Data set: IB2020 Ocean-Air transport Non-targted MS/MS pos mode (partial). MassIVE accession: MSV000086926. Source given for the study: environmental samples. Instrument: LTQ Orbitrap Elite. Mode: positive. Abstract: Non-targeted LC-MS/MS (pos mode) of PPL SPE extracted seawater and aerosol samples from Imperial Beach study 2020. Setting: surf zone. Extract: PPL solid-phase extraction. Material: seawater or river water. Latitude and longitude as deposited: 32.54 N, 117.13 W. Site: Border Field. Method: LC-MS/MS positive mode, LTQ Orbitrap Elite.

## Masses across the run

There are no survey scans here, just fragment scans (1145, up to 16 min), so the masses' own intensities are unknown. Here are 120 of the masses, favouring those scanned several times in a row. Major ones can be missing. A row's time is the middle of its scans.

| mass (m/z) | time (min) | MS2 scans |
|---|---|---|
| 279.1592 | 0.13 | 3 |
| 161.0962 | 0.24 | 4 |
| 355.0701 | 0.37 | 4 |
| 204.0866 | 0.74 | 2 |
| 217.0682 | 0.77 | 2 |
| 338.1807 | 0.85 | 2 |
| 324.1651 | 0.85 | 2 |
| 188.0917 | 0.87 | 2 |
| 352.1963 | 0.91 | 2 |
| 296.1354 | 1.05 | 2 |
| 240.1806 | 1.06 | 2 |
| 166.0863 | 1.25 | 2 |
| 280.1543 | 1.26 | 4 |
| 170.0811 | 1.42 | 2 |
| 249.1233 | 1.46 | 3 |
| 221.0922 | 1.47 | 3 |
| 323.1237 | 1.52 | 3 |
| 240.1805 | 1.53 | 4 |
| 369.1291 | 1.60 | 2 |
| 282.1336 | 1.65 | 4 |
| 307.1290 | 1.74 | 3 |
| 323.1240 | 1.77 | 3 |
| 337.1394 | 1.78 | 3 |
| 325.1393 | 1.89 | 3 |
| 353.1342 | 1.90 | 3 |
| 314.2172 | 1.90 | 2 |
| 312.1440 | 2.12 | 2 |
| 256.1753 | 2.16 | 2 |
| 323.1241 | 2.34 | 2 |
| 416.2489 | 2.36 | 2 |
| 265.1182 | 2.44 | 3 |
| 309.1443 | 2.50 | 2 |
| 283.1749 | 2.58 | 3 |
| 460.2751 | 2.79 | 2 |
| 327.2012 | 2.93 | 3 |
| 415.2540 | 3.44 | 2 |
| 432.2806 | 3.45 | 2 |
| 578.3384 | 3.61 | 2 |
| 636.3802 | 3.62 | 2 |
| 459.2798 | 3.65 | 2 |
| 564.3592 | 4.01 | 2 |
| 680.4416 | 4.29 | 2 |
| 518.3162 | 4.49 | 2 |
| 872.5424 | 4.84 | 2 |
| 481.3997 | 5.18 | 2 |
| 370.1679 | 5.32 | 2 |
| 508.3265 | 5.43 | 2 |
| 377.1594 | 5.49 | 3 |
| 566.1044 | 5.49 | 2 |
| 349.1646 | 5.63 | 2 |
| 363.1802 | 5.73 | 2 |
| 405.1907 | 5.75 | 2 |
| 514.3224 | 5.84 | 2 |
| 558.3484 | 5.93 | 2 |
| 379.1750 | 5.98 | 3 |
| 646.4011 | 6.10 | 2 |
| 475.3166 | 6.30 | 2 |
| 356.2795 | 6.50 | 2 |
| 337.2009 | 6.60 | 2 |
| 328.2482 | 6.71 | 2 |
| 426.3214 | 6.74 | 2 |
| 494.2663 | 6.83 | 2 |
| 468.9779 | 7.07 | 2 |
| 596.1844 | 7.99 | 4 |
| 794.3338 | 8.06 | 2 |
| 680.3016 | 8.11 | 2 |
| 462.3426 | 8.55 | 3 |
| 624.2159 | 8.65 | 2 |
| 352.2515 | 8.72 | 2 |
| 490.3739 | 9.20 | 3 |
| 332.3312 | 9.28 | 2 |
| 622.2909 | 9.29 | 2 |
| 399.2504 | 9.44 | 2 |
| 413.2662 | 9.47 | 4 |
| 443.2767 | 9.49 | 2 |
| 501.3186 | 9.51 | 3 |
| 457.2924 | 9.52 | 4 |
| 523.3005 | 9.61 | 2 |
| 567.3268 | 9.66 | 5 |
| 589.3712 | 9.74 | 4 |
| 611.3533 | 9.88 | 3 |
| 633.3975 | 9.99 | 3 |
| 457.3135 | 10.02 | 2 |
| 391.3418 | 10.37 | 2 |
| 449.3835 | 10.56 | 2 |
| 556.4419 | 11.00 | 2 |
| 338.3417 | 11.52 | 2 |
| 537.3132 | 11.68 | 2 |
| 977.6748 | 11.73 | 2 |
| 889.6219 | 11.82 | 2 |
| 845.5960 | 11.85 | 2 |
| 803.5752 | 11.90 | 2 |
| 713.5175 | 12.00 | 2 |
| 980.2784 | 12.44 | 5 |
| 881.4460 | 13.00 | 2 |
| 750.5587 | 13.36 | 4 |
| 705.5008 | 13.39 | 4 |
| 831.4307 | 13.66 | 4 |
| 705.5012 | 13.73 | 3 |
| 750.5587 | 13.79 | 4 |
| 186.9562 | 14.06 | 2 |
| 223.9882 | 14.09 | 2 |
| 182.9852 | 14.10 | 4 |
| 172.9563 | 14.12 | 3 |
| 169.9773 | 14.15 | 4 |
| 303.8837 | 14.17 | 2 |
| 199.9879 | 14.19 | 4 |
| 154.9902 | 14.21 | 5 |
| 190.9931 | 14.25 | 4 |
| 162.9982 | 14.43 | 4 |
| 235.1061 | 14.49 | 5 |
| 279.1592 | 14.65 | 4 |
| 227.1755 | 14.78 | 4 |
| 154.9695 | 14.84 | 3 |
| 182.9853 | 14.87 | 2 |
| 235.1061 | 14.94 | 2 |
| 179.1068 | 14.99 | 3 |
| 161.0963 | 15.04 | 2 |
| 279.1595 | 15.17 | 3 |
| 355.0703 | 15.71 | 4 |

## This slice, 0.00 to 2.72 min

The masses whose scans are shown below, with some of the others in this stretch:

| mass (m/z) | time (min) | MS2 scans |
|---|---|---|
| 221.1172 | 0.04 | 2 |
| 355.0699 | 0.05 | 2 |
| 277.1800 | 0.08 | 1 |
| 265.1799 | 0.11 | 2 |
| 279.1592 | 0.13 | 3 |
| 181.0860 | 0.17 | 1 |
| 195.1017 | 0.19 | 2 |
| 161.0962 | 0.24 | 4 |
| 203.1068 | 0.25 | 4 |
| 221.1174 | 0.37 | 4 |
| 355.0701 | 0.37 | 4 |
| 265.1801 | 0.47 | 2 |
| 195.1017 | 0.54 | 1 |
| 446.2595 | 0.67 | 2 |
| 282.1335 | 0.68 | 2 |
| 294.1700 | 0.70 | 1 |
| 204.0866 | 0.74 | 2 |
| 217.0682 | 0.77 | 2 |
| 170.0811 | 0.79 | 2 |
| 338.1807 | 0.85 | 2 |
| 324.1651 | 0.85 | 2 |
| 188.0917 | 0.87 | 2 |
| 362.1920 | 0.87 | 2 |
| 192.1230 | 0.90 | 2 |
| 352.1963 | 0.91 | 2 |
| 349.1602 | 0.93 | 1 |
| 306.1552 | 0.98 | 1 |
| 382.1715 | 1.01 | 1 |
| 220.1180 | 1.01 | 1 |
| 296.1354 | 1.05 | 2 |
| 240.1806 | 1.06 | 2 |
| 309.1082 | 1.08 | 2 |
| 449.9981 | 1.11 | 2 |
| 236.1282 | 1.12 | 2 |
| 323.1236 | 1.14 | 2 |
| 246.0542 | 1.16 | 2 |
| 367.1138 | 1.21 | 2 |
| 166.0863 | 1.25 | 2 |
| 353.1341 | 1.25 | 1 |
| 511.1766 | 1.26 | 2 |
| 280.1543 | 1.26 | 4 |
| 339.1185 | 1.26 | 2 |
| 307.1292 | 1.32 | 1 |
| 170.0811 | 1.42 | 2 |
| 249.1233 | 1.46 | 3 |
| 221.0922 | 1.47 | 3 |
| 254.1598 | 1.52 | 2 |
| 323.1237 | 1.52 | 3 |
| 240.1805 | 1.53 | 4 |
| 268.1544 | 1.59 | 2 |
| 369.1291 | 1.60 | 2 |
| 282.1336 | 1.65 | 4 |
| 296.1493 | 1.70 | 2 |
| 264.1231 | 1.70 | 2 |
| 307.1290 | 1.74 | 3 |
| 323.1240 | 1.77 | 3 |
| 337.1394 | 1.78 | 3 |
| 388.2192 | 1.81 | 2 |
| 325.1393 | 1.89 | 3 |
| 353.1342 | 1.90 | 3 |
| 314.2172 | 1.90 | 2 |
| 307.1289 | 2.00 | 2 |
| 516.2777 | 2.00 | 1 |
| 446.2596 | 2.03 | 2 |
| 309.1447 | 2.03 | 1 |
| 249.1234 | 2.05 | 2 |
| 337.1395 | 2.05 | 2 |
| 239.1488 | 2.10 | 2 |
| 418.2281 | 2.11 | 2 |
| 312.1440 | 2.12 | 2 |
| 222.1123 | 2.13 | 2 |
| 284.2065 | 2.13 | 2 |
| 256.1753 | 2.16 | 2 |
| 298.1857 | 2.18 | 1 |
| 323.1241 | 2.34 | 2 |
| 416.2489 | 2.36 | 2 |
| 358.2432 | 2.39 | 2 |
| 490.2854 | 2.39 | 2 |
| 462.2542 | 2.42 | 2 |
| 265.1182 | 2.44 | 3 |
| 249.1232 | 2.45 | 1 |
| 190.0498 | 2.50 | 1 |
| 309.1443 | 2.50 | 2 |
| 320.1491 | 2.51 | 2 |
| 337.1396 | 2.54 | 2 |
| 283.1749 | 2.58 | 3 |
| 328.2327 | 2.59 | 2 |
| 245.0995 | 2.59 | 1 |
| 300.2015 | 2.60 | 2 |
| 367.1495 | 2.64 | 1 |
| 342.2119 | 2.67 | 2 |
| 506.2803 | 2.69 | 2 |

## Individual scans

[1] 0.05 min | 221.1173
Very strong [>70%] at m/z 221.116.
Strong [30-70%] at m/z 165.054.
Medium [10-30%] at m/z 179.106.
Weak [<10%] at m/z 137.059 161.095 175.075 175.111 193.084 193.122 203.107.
Composition C13H17O3+; not identified further.
Assigned peaks:
  221.116 = precursor
  203.107 = C13H15O2+
  193.122 = C12H17O2+
  193.084 = C11H13O3+
  179.106 = C11H15O2+
  175.111 = C12H15O+
  175.075 = C11H11O2+
  165.054 = C9H9O3+
  161.095 = C11H13O+
  137.059 = C8H9O2+

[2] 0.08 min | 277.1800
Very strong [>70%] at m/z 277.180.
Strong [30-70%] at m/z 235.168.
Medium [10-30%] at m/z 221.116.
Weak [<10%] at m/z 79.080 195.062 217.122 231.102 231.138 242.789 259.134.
Composition C17H25O3+; not identified further.
Structure candidates for C17H24O3 [M+H]+, most likely first:
  (2,6-ditert-butyl-4-formylphenyl) acetate, CC(=O)Oc1c(C(C)(C)C)cc(C=O)cc1C(C)(C)C, p=0.09
  1-(3,5-ditert-butyl-4-hydroxyphenyl)propane-1,2-dione, CC(=O)C(=O)c1cc(C(C)(C)C)c(O)c(C(C)(C)C)c1, p=0.06
  (2,4-ditert-butyl-6-formylphenyl) acetate, CC(=O)Oc1c(C=O)cc(C(C)(C)C)cc1C(C)(C)C, p=0.04
  3,5-Di-tert-butyl-4-hydroxycinnamic acid, (E)-, CC(C)(C)c1cc(C=CC(=O)O)cc(C(C)(C)C)c1O, p=0.04
  not listed, p=0.77
Assigned peaks:
  277.180 = precursor
  235.168 = C15H23O2+
  221.116 = C13H17O3+
  217.122 = C14H17O2+

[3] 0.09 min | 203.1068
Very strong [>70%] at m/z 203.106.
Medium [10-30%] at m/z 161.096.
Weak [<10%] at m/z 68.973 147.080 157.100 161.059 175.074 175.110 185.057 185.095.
Composition C13H15O2+; not identified further.
Assigned peaks:
  203.106 = precursor
  185.095 = C13H13O+
  175.110 = C12H15O+
  175.074 = C11H11O2+
  161.096 = C11H13O+
  161.059 = C10H9O2+
  147.080 = C10H11O+

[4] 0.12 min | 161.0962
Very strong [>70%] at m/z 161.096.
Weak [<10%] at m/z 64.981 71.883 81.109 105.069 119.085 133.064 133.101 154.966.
Composition C11H13O+; not identified further.
Assigned peaks:
  161.096 = precursor
  133.101 = C10H13+
  133.064 = C9H9O+
  119.085 = C9H11+
  105.069 = C8H9+

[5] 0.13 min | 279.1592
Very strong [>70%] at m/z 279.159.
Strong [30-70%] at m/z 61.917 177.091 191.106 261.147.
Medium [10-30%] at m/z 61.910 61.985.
Composition C16H23O4+; not identified further.
Structure candidates for C16H22O4 [M+H]+, most likely first:
  CCCCCc1cc2c(c(O)c1C(=O)O)CCC(C)O2, p=0.13
  not listed, p=0.87
Assigned peaks:
  279.159 = precursor
  261.147 = C16H21O3+
  191.106 = C12H15O2+
  177.091 = C11H13O2+

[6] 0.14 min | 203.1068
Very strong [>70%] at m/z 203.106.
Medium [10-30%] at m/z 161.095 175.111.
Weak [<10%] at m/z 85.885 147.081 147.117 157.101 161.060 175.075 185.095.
Composition C13H15O2+; not identified further.
Assigned peaks:
  203.106 = precursor
  185.095 = C13H13O+
  175.111 = C12H15O+
  175.075 = C11H11O2+
  161.095 = C11H13O+
  161.060 = C10H9O2+
  157.101 = C12H13+
  147.117 = C11H15+
  147.081 = C10H11O+

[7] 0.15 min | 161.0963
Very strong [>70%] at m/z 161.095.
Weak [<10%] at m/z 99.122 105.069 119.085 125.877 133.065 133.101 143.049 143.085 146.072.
Composition C11H13O+; not identified further.
Assigned peaks:
  161.095 = precursor
  146.072 = C10H10O+•
  143.085 = C11H11+
  133.101 = C10H13+
  133.065 = C9H9O+
  119.085 = C9H11+
  105.069 = C8H9+

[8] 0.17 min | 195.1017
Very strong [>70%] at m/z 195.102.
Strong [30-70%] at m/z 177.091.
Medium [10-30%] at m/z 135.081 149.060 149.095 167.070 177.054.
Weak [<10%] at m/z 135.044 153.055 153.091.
Likely formula C11H14O3 ([M+H]+, ion C11H15O3+).
Assigned peaks:
  195.102 = precursor
  177.091 = C11H13O2+
  167.070 = C9H11O3+
  153.091 = C9H13O2+
  153.055 = C8H9O3+
  149.095 = C10H13O+
  149.060 = C9H9O2+
  135.081 = C9H11O+
  135.044 = C8H7O2+

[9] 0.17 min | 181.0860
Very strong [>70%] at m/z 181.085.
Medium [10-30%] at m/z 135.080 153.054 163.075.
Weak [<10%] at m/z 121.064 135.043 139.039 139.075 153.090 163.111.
Likely formula C10H12O3 ([M+H]+, ion C10H13O3+).
Structure candidates for C10H12O3 [M+H]+, most likely first:
  Anisyl acetate, COc1ccc(COC(C)=O)cc1, p=0.22
  COc1ccc(CCC(=O)O)cc1, p=0.03
  not listed, p=0.75
Assigned peaks:
  181.085 = precursor
  163.075 = C10H11O2+
  153.090 = C9H13O2+
  153.054 = C8H9O3+
  139.075 = C8H11O2+
  139.039 = C7H7O3+
  135.080 = C9H11O+
  135.043 = C8H7O2+
  121.064 = C8H9O+

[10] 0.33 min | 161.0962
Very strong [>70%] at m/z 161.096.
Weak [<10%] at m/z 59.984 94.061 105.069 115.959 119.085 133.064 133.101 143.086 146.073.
Composition C11H13O+; not identified further. May be an in-source fragment.
Assigned peaks:
  161.096 = precursor
  146.073 = C10H10O+•
  143.086 = C11H11+
  133.101 = C10H13+
  133.064 = C9H9O+
  119.085 = C9H11+
  105.069 = C8H9+

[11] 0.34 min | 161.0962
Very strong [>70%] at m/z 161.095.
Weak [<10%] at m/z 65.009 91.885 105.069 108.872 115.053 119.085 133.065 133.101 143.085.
Composition C11H13O+; not identified further. May be an in-source fragment.
Assigned peaks:
  161.095 = precursor
  143.085 = C11H11+
  133.101 = C10H13+
  133.065 = C9H9O+
  119.085 = C9H11+
  115.053 = C9H7+
  105.069 = C8H9+

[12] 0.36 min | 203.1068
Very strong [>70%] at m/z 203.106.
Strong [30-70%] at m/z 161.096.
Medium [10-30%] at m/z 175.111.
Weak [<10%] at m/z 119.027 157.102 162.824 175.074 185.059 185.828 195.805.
Composition C13H15O2+; not identified further.
Assigned peaks:
  203.106 = precursor
  175.111 = C12H15O+
  175.074 = C11H11O2+
  161.096 = C11H13O+
  157.102 = C12H13+

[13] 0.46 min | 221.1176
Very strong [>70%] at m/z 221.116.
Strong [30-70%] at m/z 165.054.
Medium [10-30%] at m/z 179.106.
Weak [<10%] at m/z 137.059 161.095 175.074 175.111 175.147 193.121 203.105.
Composition C13H17O3+; not identified further.
Assigned peaks:
  221.116 = precursor
  203.105 = C13H15O2+
  193.121 = C12H17O2+
  179.106 = C11H15O2+
  175.111 = C12H15O+
  175.074 = C11H11O2+
  165.054 = C9H9O3+
  161.095 = C11H13O+
  137.059 = C8H9O2+

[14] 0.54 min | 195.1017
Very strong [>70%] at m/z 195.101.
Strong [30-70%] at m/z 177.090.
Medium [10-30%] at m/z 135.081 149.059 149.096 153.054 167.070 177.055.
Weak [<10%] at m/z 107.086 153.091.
Likely formula C11H14O3 ([M+H]+, ion C11H15O3+).
Assigned peaks:
  195.101 = precursor
  177.090 = C11H13O2+
  167.070 = C9H11O3+
  153.091 = C9H13O2+
  153.054 = C8H9O3+
  149.096 = C10H13O+
  149.059 = C9H9O2+
  135.081 = C9H11O+
  107.086 = C8H11+

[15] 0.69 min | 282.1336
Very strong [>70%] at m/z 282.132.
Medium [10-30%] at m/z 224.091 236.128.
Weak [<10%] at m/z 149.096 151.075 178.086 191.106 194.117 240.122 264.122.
Likely formula C14H19NO5 ([M+H]+, ion C14H20NO5+). Class: Carboxylic acids and derivatives.
Assigned peaks:
  282.132 = precursor
  264.122 = C14H18NO4+
  240.122 = C12H18NO4+
  236.128 = C13H18NO3+
  224.091 = C11H14NO4+
  194.117 = C11H16NO2+
  191.106 = C12H15O2+
  178.086 = C10H12NO2+
  151.075 = C9H11O2+
  149.096 = C10H13O+

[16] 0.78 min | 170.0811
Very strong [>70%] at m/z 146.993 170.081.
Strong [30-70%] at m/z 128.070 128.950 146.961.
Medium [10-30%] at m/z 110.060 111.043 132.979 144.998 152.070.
Composition C8H12NO3+; not identified further. A better scan would help confirm this.

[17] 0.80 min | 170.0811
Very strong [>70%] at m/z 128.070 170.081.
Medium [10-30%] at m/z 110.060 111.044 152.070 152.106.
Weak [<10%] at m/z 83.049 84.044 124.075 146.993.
Composition C8H12NO3+; not identified further.
Assigned peaks:
  170.081 = precursor
  152.070 = C8H10NO2+
  128.070 = C6H10NO2+
  124.075 = C7H10NO+
  111.044 = C6H7O2+
  110.060 = C6H8NO+
  84.044 = C4H6NO+
  83.049 = C5H7O+

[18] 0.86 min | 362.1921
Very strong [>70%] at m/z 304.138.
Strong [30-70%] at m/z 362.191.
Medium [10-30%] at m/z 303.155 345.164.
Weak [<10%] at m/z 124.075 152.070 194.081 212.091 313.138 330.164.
Composition C15H28N3O7+; not identified further.
Assigned peaks:
  362.191 = precursor
  345.164 = C15H25N2O7+
  313.138 = C14H21N2O6+
  304.138 = C13H22NO7+
  303.155 = C13H23N2O6+
  212.091 = C10H14NO4+
  194.081 = C10H12NO3+
  152.070 = C8H10NO2+
  124.075 = C7H10NO+

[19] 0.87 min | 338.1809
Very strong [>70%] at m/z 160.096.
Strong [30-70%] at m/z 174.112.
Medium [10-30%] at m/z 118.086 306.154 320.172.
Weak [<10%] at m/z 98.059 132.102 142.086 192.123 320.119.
Composition C14H28NO8+; not identified further.
Assigned peaks:
  306.154 = C13H24NO7+
  192.123 = C8H18NO4+
  174.112 = C8H16NO3+
  160.096 = C7H14NO3+
  142.086 = C7H12NO2+
  132.102 = C6H14NO2+
  118.086 = C5H12NO2+
  98.059 = C5H8NO+

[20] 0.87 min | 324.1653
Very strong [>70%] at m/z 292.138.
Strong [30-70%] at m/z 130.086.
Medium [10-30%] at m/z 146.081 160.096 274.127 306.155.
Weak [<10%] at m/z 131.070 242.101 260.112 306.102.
Likely formula C13H25NO8 ([M+H]+, ion C13H26NO8+). Class: Organooxygen compounds.
Assigned peaks:
  306.155 = C13H24NO7+
  292.138 = C12H22NO7+
  274.127 = C12H20NO6+
  260.112 = C11H18NO6+
  242.101 = C11H16NO5+
  160.096 = C7H14NO3+
  146.081 = C6H12NO3+
  131.070 = C6H11O3+
  130.086 = C6H12NO2+

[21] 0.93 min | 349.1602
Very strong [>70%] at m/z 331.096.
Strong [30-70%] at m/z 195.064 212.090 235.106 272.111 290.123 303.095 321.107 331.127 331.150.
Ion formula probably C14H25N2O8+. The call may need more than this one scan.

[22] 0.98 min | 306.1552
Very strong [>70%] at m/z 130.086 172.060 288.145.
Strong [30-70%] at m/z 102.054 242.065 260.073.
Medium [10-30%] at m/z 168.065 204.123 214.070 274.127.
Mass differences fit CH4O to 274.127. Low-mass fragments fit 172.060 C7H10NO4+, 130.086 C6H12NO2+, 102.054 C4H8NO2+. Formula: undetermined. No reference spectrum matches.

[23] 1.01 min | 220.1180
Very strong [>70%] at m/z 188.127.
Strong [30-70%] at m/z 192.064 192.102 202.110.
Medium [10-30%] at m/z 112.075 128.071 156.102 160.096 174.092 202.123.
Likely formula C9H17NO5 ([M+H]+, ion C9H18NO5+).

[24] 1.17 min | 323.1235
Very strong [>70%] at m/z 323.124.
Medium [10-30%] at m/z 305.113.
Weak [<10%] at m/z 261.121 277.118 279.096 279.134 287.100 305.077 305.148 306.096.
Composition C15H19N2O6+; not identified further.
Assigned peaks:
  323.124 = precursor
  306.096 = C15H16NO6+
  305.113 = C15H17N2O5+
  279.134 = C14H19N2O4+
  279.096 = C13H15N2O5+
  277.118 = C14H17N2O4+

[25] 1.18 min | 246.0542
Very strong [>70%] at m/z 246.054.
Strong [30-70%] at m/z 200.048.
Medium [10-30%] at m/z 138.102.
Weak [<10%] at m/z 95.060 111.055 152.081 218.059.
Best formula C8H11N3O4S as [M+H]+; not identified further.
Assigned peaks:
  246.054 = precursor
  218.059 = C7H12N3O3S+
  200.048 = C7H10N3O2S+
  152.081 = C7H10N3O+
  138.102 = C7H12N3+
  111.055 = C5H7N2O+
  95.060 = C5H7N2+

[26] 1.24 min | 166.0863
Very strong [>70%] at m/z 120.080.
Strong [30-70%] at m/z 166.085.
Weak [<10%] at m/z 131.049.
C9H11NO2, seen as [M+H]+; assigned to Phenylalanine, NC(Cc1ccccc1)C(=O)O. Class: Carboxylic acids and derivatives.
Structure candidates for C9H11NO2 [M+H]+, most likely first:
  Phenylalanine, NC(Cc1ccccc1)C(=O)O, p=0.93
  not listed, p=0.07
Assigned peaks:
  166.085 = precursor
  131.049 = C9H7O+
  120.080 = C8H10N+ phenylalanine immonium

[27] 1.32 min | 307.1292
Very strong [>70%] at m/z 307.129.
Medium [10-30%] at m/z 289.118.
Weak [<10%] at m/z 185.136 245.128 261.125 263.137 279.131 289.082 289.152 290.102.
Composition C15H19N2O5+; not identified further.
Assigned peaks:
  307.129 = precursor
  290.102 = C15H16NO5+
  289.118 = C15H17N2O4+
  263.137 = C14H19N2O3+
  245.128 = C14H17N2O2+

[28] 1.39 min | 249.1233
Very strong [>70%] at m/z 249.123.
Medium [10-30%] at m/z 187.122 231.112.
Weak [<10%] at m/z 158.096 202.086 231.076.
Likely formula C13H16N2O3 ([M+H]+, ion C13H17N2O3+).
Assigned peaks:
  249.123 = precursor
  231.112 = C13H15N2O2+
  202.086 = C12H12NO2+
  187.122 = C12H15N2+
  158.096 = C11H12N+

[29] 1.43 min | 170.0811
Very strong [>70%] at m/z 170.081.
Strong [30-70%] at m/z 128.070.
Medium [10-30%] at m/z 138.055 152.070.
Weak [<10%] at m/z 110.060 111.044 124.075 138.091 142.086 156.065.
Composition C8H12NO3+; not identified further.
Assigned peaks:
  170.081 = precursor
  156.065 = C7H10NO3+
  152.070 = C8H10NO2+
  142.086 = C7H12NO2+
  138.055 = C7H8NO2+
  128.070 = C6H10NO2+
  124.075 = C7H10NO+
  111.044 = C6H7O2+
  110.060 = C6H8NO+

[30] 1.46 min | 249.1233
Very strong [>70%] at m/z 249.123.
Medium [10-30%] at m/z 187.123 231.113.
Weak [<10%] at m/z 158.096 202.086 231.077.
Likely formula C13H16N2O3 ([M+H]+, ion C13H17N2O3+).
Assigned peaks:
  249.123 = precursor
  231.113 = C13H15N2O2+
  202.086 = C12H12NO2+
  187.123 = C12H15N2+
  158.096 = C11H12N+

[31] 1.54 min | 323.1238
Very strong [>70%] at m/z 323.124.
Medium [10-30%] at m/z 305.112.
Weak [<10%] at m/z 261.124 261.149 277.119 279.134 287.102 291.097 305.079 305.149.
Composition C15H19N2O6+; not identified further.
Assigned peaks:
  323.124 = precursor
  305.112 = C15H17N2O5+
  291.097 = C14H15N2O5+
  287.102 = C15H15N2O4+

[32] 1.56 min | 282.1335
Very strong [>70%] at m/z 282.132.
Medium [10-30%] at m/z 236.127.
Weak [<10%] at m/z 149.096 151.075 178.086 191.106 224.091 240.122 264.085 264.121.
Likely formula C14H19NO5 ([M+H]+, ion C14H20NO5+). Class: Carboxylic acids and derivatives.
Assigned peaks:
  282.132 = precursor
  240.122 = C12H18NO4+
  236.127 = C13H18NO3+
  224.091 = C11H14NO4+
  191.106 = C12H15O2+
  178.086 = C10H12NO2+
  151.075 = C9H11O2+
  149.096 = C10H13O+

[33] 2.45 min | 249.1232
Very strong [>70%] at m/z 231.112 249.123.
Likely formula C13H16N2O3 ([M+H]+, ion C13H17N2O3+). A better scan would help confirm this.
Assigned peaks:
  249.123 = precursor
  231.112 = C13H15N2O2+

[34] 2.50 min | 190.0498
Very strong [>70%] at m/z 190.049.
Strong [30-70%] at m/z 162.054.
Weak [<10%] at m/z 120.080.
Tentatively Kynurenic acid, O=C(O)c1cc(=O)c2ccccc2[nH]1 (C10H7NO3, [M+H]+).
Structure candidates for C10H7NO3 [M+H]+, most likely first:
  Kynurenic acid, O=C(O)c1cc(=O)c2ccccc2[nH]1, p=0.61
  8-hydroxy-2-quinolinecarboxylic acid, O=C(O)c1ccc2cccc(O)c2n1, p=0.05
  not listed, p=0.34
Assigned peaks:
  190.049 = precursor
  162.054 = C9H8NO2+

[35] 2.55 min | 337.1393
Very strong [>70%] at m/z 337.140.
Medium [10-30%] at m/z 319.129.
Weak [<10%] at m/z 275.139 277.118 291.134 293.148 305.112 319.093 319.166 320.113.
Ion formula probably C16H21N2O6+.

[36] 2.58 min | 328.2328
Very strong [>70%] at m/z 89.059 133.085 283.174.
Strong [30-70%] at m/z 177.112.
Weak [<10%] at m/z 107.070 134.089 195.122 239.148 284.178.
Likely formula C14H30O7 ([M+NH4]+, ion C14H34NO7+).
Structure candidates for C14H30O7 [M+NH4]+, most likely first:
  CCOCCOCCOCCOCCOCCOCCO, p=0.61
  not listed, p=0.39
Assigned peaks:
  283.174 = C12H27O7+
  239.148 = C10H23O6+
  195.122 = C8H19O5+
  177.112 = C8H17O4+
  133.085 = C6H13O3+
  107.070 = C4H11O3+
  89.059 = C4H9O2+

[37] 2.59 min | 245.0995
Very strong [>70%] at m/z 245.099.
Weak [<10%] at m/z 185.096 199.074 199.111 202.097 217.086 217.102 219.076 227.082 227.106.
Probably not a sample metabolite as such: calcium adduct ion, CaC9H21N2OS+.

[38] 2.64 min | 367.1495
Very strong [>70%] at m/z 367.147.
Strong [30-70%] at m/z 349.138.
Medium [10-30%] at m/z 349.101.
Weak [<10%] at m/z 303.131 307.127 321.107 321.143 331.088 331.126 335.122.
Ion formula probably C17H23N2O7+. The call may need more than this one scan.
Structure candidates for C17H22N2O7 [M+H]+, most likely first:
  Tryptophan 2-C-mannoside, NC(Cc1c(C2OC(CO)C(O)C(O)C2O)[nH]c2ccccc12)C(=O)O, p=0.32
  O=C(O)C1Cc2c([nH]c3ccccc23)C(C(O)C(O)C(O)C(O)CO)N1, p=0.05
  1-beta-D-Glucopyranosyl-L-tryptophan, NC(Cc1cn(C2OC(CO)C(O)C(O)C2O)c2ccccc12)C(=O)O, p=0.03
  not listed, p=0.60
Assigned peaks:
  367.147 = precursor
  349.138 = C17H21N2O6+
  321.143 = C16H21N2O5+
  321.107 = C15H17N2O6+
  307.127 = C15H19N2O5+
  303.131 = C13H21NO7+•

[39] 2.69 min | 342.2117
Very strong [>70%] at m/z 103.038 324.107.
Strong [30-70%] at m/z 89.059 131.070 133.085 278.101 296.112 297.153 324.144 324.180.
Likely formula C14H28O8 ([M+NH4]+, ion C14H32NO8+).

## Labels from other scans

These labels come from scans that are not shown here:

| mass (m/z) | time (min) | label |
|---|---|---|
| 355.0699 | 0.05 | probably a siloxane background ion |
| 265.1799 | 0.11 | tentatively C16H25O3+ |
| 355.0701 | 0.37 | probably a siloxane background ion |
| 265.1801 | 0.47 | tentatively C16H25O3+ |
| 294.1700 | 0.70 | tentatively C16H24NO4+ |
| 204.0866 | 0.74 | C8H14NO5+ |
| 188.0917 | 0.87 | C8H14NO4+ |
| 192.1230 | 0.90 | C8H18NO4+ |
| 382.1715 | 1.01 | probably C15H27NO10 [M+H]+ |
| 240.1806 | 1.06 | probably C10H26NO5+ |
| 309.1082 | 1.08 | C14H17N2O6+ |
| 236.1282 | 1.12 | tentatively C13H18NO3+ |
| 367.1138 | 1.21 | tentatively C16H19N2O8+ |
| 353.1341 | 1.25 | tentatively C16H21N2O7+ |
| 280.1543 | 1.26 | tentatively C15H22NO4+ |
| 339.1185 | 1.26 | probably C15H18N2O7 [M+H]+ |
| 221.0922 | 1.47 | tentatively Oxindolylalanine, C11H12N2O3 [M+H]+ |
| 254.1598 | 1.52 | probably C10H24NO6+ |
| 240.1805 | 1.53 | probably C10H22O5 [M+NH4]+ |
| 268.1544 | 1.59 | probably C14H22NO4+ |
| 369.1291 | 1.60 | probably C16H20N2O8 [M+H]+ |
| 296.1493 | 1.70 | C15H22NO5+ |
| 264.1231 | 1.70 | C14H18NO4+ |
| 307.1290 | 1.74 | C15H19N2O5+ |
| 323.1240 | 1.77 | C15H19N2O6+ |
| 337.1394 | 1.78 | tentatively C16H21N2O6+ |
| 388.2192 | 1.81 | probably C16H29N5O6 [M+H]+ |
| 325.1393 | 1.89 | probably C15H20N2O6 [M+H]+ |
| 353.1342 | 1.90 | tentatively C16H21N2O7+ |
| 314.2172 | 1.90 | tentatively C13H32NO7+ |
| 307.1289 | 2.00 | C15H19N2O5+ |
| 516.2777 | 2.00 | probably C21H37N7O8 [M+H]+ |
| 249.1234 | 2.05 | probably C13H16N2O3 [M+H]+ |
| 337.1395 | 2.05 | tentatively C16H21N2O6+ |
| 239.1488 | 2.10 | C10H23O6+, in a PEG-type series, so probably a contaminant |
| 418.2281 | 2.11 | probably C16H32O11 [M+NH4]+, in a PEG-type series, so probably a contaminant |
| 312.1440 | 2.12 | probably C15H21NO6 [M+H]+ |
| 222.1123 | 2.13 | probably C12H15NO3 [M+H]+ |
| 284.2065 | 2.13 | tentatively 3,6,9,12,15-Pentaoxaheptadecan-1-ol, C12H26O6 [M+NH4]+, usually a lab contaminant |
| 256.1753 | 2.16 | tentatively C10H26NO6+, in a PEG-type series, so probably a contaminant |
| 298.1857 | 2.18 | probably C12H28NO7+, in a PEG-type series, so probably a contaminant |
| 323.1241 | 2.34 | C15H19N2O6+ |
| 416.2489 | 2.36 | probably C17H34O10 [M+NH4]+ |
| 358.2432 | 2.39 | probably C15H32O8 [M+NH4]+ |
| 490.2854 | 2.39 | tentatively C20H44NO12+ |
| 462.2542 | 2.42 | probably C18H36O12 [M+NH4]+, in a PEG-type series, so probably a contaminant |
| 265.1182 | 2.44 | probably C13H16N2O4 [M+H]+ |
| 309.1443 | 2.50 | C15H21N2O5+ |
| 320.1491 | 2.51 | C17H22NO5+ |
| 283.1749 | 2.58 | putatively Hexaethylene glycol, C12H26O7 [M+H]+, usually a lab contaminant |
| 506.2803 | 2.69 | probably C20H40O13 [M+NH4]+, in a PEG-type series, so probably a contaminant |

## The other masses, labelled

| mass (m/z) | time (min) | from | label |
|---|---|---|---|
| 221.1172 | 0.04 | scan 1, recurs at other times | C13H17O3+ (perhaps background, or a peak's tail) |
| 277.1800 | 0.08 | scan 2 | C17H25O3+ |
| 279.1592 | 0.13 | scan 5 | C16H23O4+ |
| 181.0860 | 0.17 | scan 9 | probably C10H12O3 [M+H]+ |
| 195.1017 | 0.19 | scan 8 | probably C11H14O3 [M+H]+ |
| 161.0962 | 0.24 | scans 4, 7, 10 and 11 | C11H13O+ |
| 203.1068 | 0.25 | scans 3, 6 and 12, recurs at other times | C13H15O2+ (perhaps background, or a peak's tail) |
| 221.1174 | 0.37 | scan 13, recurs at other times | C13H17O3+ (perhaps background, or a peak's tail) |
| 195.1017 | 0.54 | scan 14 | probably C11H14O3 [M+H]+ |
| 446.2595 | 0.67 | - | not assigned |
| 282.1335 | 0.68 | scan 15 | probably C14H19NO5 [M+H]+ |
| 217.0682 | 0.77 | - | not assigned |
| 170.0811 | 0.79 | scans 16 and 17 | probably C8H12NO3+ |
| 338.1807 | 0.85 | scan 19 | C14H28NO8+ |
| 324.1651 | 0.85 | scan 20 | probably C13H25NO8 [M+H]+ |
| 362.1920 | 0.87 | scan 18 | C15H28N3O7+ |
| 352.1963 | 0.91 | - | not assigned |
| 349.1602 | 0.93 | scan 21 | tentatively C14H25N2O8+ |
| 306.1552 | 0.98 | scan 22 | not assigned |
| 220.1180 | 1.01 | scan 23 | probably C9H17NO5 [M+H]+ |
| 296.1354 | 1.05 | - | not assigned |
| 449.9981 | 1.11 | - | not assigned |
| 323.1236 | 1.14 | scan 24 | C15H19N2O6+ |
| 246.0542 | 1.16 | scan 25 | probably C8H11N3O4S [M+H]+ |
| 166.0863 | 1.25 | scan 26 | Phenylalanine, C9H11NO2 [M+H]+ |
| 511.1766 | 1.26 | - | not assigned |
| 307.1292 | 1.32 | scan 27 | C15H19N2O5+ |
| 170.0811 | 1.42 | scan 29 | C8H12NO3+ |
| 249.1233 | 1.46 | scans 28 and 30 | probably C13H16N2O3 [M+H]+ |
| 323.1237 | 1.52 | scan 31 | C15H19N2O6+ |
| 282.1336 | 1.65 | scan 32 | probably C14H19NO5 [M+H]+ |
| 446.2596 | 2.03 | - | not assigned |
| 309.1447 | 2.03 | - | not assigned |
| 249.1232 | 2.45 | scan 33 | probably C13H16N2O3 [M+H]+ |
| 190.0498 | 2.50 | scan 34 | tentatively Kynurenic acid, C10H7NO3 [M+H]+ |
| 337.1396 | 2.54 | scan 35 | tentatively C16H21N2O6+ |
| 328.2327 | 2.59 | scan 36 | probably C14H30O7 [M+NH4]+, in a PEG-type series, so probably a contaminant |
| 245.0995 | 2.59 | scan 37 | probably a calcium adduct ion |
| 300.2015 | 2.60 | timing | probably [M+NH4]+ of the molecule that gives 283.1749 (putatively Hexaethylene glycol), usually a lab contaminant |
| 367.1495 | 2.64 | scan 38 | tentatively C17H23N2O7+ |
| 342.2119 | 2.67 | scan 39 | probably C14H28O8 [M+NH4]+, in a PEG-type series, so probably a contaminant |

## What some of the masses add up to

- At 2.58 min, 2 masses probably come from one molecule, putatively Hexaethylene glycol (C12H26O7), usually a lab contaminant: 283.1749 [M+H]+ and 300.2015 [M+NH4]+.